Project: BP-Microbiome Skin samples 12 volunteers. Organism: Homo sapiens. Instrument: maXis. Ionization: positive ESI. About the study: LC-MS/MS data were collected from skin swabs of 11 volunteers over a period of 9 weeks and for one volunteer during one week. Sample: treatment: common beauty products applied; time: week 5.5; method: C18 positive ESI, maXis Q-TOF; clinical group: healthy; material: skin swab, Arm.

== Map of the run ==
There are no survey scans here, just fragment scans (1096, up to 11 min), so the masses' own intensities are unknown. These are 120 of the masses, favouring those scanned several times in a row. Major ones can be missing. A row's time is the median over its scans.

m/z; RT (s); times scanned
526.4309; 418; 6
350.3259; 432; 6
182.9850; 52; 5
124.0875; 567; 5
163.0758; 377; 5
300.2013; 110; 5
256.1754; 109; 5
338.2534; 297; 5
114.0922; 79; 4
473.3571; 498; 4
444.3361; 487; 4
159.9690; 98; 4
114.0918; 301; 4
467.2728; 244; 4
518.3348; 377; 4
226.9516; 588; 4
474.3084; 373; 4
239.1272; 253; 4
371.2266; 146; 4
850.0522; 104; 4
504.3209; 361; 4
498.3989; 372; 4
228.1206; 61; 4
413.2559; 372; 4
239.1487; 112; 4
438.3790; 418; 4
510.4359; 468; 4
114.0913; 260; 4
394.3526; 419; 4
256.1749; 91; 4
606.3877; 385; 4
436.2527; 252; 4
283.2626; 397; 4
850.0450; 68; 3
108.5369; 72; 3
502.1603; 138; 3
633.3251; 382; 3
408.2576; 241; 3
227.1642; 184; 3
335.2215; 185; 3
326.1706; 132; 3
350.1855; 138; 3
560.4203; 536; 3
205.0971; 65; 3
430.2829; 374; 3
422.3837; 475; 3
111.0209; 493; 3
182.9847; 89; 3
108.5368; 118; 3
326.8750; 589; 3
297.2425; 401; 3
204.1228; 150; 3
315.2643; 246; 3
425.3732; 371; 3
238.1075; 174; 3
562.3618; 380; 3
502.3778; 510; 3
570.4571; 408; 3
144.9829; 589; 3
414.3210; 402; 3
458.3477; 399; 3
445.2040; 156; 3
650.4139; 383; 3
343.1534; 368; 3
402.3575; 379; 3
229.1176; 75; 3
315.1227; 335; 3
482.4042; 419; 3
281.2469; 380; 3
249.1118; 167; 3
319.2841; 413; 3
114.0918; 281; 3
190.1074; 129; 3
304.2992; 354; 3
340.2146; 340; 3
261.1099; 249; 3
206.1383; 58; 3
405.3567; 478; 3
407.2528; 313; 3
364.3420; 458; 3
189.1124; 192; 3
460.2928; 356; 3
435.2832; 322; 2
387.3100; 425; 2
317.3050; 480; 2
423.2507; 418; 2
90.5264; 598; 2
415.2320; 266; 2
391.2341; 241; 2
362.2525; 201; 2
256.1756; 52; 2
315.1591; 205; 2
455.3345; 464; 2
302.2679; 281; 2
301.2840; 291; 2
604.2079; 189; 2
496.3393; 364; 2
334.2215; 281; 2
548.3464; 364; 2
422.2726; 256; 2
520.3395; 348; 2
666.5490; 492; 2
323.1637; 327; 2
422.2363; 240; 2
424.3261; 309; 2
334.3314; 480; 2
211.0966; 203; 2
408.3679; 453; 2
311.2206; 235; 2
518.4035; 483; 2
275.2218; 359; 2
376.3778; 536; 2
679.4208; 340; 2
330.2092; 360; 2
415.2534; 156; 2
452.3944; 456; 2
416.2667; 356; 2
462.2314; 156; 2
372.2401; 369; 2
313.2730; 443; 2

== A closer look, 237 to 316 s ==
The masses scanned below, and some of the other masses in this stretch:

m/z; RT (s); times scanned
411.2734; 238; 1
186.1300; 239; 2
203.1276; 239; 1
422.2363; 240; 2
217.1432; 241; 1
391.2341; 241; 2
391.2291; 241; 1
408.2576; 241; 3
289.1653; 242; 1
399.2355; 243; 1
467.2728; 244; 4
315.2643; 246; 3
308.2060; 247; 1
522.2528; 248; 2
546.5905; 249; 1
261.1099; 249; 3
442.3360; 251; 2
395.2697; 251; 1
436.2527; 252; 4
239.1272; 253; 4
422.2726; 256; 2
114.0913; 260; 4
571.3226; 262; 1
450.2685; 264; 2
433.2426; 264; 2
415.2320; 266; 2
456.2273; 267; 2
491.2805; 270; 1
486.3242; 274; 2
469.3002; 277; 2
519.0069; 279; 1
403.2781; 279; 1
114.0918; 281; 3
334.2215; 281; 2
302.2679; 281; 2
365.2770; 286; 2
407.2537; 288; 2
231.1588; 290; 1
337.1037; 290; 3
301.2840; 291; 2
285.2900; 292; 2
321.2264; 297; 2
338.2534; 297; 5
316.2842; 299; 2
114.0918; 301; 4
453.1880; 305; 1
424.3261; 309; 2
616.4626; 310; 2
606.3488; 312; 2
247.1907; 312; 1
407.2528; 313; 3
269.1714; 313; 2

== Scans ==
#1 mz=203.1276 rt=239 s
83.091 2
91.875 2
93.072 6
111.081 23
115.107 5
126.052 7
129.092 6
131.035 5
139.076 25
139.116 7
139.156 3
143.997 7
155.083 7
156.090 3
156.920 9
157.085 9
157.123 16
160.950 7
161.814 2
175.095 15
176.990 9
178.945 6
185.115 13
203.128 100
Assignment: C10H19O4+; most likely C10H18O4 as [M+H]+. No structure assigned. This scan alone may not settle the call. Confidence 0.92.
Possible structures for C10H18O4 [M+H]+ (probability):
  8-ethoxy-8-oxooctanoic acid, CCOC(=O)CCCCCCC(=O)O 0.14
  something else 0.86
Peak formulas, by exact mass:
  111.081 C7H11O+
  129.092 C7H13O2+
  131.035 C5H7O4+
  139.076 C8H11O2+
  157.085 C8H13O3+
  157.123 C9H17O2+
  175.095 C8H15O4+
  203.128 precursor

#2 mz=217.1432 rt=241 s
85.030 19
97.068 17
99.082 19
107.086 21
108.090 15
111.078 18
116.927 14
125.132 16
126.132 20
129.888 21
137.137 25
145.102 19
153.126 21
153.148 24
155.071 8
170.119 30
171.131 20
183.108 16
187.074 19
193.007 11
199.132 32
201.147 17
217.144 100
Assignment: C11H21O4+; most likely C11H20O4 as [M+H]+. No structure assigned.

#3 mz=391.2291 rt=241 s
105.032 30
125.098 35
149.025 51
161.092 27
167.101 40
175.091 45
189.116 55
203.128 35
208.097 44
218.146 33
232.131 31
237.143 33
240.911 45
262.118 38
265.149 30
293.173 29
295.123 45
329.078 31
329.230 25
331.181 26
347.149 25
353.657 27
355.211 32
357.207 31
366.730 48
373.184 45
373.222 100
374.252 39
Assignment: Ion formula probably C20H33F2O5+. This scan alone may not settle the call. Some main peaks are unassigned, so the spectrum may be mixed.

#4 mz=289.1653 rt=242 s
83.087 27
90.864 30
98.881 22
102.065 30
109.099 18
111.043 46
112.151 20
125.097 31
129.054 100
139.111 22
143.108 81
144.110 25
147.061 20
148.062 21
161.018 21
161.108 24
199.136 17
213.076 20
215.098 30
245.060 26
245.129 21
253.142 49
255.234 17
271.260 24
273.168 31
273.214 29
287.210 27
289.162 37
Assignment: Ion formula probably C14H25O6+. Some main peaks are unassigned, so the spectrum may be mixed.

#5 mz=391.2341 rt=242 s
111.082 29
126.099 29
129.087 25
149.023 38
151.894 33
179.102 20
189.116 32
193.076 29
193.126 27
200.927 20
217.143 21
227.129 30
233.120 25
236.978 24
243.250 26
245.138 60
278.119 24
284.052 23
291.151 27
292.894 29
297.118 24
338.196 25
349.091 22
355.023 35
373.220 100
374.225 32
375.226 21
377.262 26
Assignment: Ranked ion formulas (unconfirmed): C20H31N4O4+ 0.16.

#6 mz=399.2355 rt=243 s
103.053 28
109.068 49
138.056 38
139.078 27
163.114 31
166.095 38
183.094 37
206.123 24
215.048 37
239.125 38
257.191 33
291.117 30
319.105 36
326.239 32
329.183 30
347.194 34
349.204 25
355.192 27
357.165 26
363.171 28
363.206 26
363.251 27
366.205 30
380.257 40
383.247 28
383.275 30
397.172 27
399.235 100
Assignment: Small ions: 138.056 C7H8NO2+.

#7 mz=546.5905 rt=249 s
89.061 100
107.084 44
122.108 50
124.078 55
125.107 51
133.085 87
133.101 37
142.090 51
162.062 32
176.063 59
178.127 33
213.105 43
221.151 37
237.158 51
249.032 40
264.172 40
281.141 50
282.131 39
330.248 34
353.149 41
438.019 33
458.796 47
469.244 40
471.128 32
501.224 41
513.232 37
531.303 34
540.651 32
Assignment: Small ions: 125.107 C7H13N2+, 89.061 C4H9O2+.

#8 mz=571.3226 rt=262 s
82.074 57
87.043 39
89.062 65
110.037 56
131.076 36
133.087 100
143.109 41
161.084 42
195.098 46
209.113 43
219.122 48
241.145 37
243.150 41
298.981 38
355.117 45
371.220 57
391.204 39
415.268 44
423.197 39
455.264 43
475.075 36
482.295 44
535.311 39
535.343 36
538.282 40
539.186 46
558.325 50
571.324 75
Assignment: Mass differences fit HCl to 535.343. Small ions: 87.043 C4H7O2+.

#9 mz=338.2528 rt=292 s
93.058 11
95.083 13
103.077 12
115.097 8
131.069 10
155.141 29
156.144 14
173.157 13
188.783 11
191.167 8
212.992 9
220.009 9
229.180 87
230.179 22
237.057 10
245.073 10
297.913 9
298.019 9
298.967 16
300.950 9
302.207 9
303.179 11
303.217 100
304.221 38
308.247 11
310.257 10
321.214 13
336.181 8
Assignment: C16H36NO6+; most likely C16H32O6 as [M+NH4]+. No structure assigned. Confidence 0.92. Class: Glycerolipids. This scan alone may not settle the call.
Possible structures for C16H32O6 [M+NH4]+ (probability):
  [3-(2,3-dihydroxypropoxy)-2-hydroxypropyl] decanoate, CCCCCCCCCC(=O)OCC(O)COCC(O)CO 0.47
  [2-(2,3-dihydroxypropoxy)-3-hydroxypropyl] decanoate, CCCCCCCCCC(=O)OCC(CO)OCC(O)CO 0.04
  something else 0.49
Peak formulas, by exact mass:
  131.069 C6H11O3+
  229.180 C13H25O3+
  303.217 C16H31O5+

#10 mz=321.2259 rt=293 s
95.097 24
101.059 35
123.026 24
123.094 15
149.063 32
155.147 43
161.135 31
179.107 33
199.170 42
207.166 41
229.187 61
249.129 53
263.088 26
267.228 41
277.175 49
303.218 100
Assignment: Elutes with scan 9, and together they fit one molecule, C16H32O6, as [M+NH4]+ there and [M+H]+ here. So this ion is probably C16H33O6+.

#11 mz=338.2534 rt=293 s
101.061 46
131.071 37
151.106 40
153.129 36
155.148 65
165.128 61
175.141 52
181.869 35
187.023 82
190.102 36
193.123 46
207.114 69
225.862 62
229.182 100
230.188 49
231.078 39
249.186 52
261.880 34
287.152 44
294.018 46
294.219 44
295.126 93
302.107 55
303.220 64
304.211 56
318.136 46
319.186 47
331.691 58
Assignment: The ion is C16H36NO6+. This scan alone may not settle the call. Some main peaks are unassigned, so the spectrum may be mixed.

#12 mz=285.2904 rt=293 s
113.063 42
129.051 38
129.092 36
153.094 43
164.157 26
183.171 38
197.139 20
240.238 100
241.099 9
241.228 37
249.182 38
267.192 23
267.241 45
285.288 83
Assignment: The ion is C17H37N2O+. This scan alone may not settle the call. Some main peaks are unassigned, so the spectrum may be mixed.

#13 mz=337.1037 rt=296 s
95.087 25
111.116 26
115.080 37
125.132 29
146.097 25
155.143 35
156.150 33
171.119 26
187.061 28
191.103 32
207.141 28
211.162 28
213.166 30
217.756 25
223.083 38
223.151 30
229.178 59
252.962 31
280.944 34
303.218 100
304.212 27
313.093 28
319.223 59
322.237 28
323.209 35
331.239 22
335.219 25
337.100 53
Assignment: Small ions: 146.097 C10H12N+, 125.132 C9H17+, 111.116 C8H15+, 95.087 C7H11+.

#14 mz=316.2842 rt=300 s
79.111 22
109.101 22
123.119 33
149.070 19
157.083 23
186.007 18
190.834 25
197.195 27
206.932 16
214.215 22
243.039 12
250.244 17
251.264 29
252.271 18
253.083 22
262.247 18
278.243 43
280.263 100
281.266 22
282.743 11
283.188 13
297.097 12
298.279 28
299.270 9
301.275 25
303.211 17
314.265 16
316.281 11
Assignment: Ion formula probably C18H38NO3+. Some main peaks are unassigned, so the spectrum may be mixed.

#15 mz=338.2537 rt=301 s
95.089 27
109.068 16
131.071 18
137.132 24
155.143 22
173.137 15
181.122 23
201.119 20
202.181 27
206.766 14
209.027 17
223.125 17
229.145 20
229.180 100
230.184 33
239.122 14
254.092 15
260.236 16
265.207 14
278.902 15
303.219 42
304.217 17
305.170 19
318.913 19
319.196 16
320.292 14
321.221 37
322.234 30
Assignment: The ion is C16H36NO6+. This scan alone may not settle the call.

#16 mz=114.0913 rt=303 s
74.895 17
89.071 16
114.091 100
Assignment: Ion formula probably C6H12NO+. This scan alone may not settle the call.

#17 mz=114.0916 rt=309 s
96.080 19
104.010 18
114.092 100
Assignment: C6H12NO+; most likely C6H11NO as [M+H]+. No structure assigned. Confidence 0.77.
Peak formulas, by exact mass:
  96.080 C6H10N+
  114.092 precursor

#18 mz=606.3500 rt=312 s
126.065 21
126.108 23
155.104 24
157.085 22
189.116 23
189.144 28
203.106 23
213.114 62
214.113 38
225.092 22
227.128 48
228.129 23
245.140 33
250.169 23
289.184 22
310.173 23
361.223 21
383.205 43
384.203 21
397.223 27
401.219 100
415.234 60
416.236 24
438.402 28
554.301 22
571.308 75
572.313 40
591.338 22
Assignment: The ion is C29H52NO12+. Confidence 0.96. Class: Glycerolipids. This scan alone may not settle the call.
Peak formulas, by exact mass:
  157.085 C8H13O3+
  203.106 C13H15O2+
  225.092 C15H13O2+
  227.128 C12H19O4+
  361.223 C18H33O7+
  383.205 C20H31O7+
  384.203 C19H30NO7+
  397.223 C21H33O7+
  401.219 C20H33O8+
  415.234 C21H35O8+
  571.308 C29H47O11+

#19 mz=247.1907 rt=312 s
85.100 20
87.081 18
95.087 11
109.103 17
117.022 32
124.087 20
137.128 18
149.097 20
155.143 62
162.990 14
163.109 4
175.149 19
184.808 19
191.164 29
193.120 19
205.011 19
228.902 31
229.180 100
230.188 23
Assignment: [M+H]+ of MG 10:0, C13H26O4. Confidence 0.95.
Peak formulas, by exact mass:
  85.100 C6H13+
  87.081 C5H11O+
  95.087 C7H11+
  149.097 C10H13O+
  155.143 C10H19O+
  175.149 C13H19+
  191.164 C10H23O3+
  229.180 C13H25O3+

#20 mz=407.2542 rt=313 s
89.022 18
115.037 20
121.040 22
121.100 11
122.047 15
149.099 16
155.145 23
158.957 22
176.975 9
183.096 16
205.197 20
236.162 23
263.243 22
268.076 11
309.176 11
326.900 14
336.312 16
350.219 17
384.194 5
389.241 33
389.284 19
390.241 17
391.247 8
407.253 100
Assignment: Mass differences fit H2O to 389.241. Small ions: 89.022 C3H5O3+.

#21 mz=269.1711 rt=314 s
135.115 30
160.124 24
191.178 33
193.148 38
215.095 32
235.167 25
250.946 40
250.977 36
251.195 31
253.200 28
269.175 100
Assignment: Appears at about the same time as scan 19, and together they fit one molecule, C13H26O4, as [M+H]+ there and [M+Na]+ here. So this ion is probably C13H26NaO4+.

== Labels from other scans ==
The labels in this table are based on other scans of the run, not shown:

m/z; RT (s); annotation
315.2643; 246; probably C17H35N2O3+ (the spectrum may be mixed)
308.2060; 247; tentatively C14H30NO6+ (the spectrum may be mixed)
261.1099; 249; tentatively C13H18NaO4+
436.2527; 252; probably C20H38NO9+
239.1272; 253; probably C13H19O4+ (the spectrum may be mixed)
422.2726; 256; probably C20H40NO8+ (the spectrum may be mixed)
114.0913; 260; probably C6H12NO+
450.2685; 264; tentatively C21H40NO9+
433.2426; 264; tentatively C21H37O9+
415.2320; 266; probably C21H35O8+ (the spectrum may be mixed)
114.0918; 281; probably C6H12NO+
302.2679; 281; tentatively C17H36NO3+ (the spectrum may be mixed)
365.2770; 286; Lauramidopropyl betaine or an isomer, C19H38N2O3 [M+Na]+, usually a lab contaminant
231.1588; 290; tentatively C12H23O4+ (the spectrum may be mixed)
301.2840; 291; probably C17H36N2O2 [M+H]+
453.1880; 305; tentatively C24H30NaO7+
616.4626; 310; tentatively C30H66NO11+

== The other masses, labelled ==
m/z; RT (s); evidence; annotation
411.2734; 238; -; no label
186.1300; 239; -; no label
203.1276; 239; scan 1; probably C10H18O4 [M+H]+
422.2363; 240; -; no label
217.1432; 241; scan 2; probably C11H20O4 [M+H]+
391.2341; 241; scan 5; no label
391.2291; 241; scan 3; tentatively C20H33F2O5+ (the spectrum may be mixed)
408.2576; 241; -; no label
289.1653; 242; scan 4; tentatively C14H25O6+ (the spectrum may be mixed)
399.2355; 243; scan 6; no label
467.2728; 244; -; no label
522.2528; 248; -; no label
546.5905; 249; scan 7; no label
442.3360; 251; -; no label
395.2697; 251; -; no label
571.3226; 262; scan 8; no label
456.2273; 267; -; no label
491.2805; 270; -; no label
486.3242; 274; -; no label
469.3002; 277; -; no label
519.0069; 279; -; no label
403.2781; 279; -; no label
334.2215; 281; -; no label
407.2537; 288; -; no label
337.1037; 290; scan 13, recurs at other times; no label (perhaps background, or a peak's tail)
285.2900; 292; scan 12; probably C17H37N2O+ (the spectrum may be mixed)
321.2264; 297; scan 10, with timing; probably [M+H]+ of the molecule that gives 338.2534 (C16H32O6)
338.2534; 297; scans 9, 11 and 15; probably C16H32O6 [M+NH4]+
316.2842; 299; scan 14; tentatively C18H38NO3+ (the spectrum may be mixed)
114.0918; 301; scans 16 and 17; probably C6H11NO [M+H]+
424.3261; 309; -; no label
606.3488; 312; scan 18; probably C29H52NO12+
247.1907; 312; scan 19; MG 10:0, C13H26O4 [M+H]+
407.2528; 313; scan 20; no label
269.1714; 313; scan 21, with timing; probably [M+Na]+ of the molecule that gives 247.1907 (MG 10:0)

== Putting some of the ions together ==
- At 297 s, 2 masses probably come from one molecule, C16H32O6: 338.2534 [M+NH4]+ and 321.2264 [M+H]+.
- At 312 s, 2 masses probably come from one molecule, MG 10:0 (C13H26O4): 247.1907 [M+H]+ and 269.1714 [M+Na]+.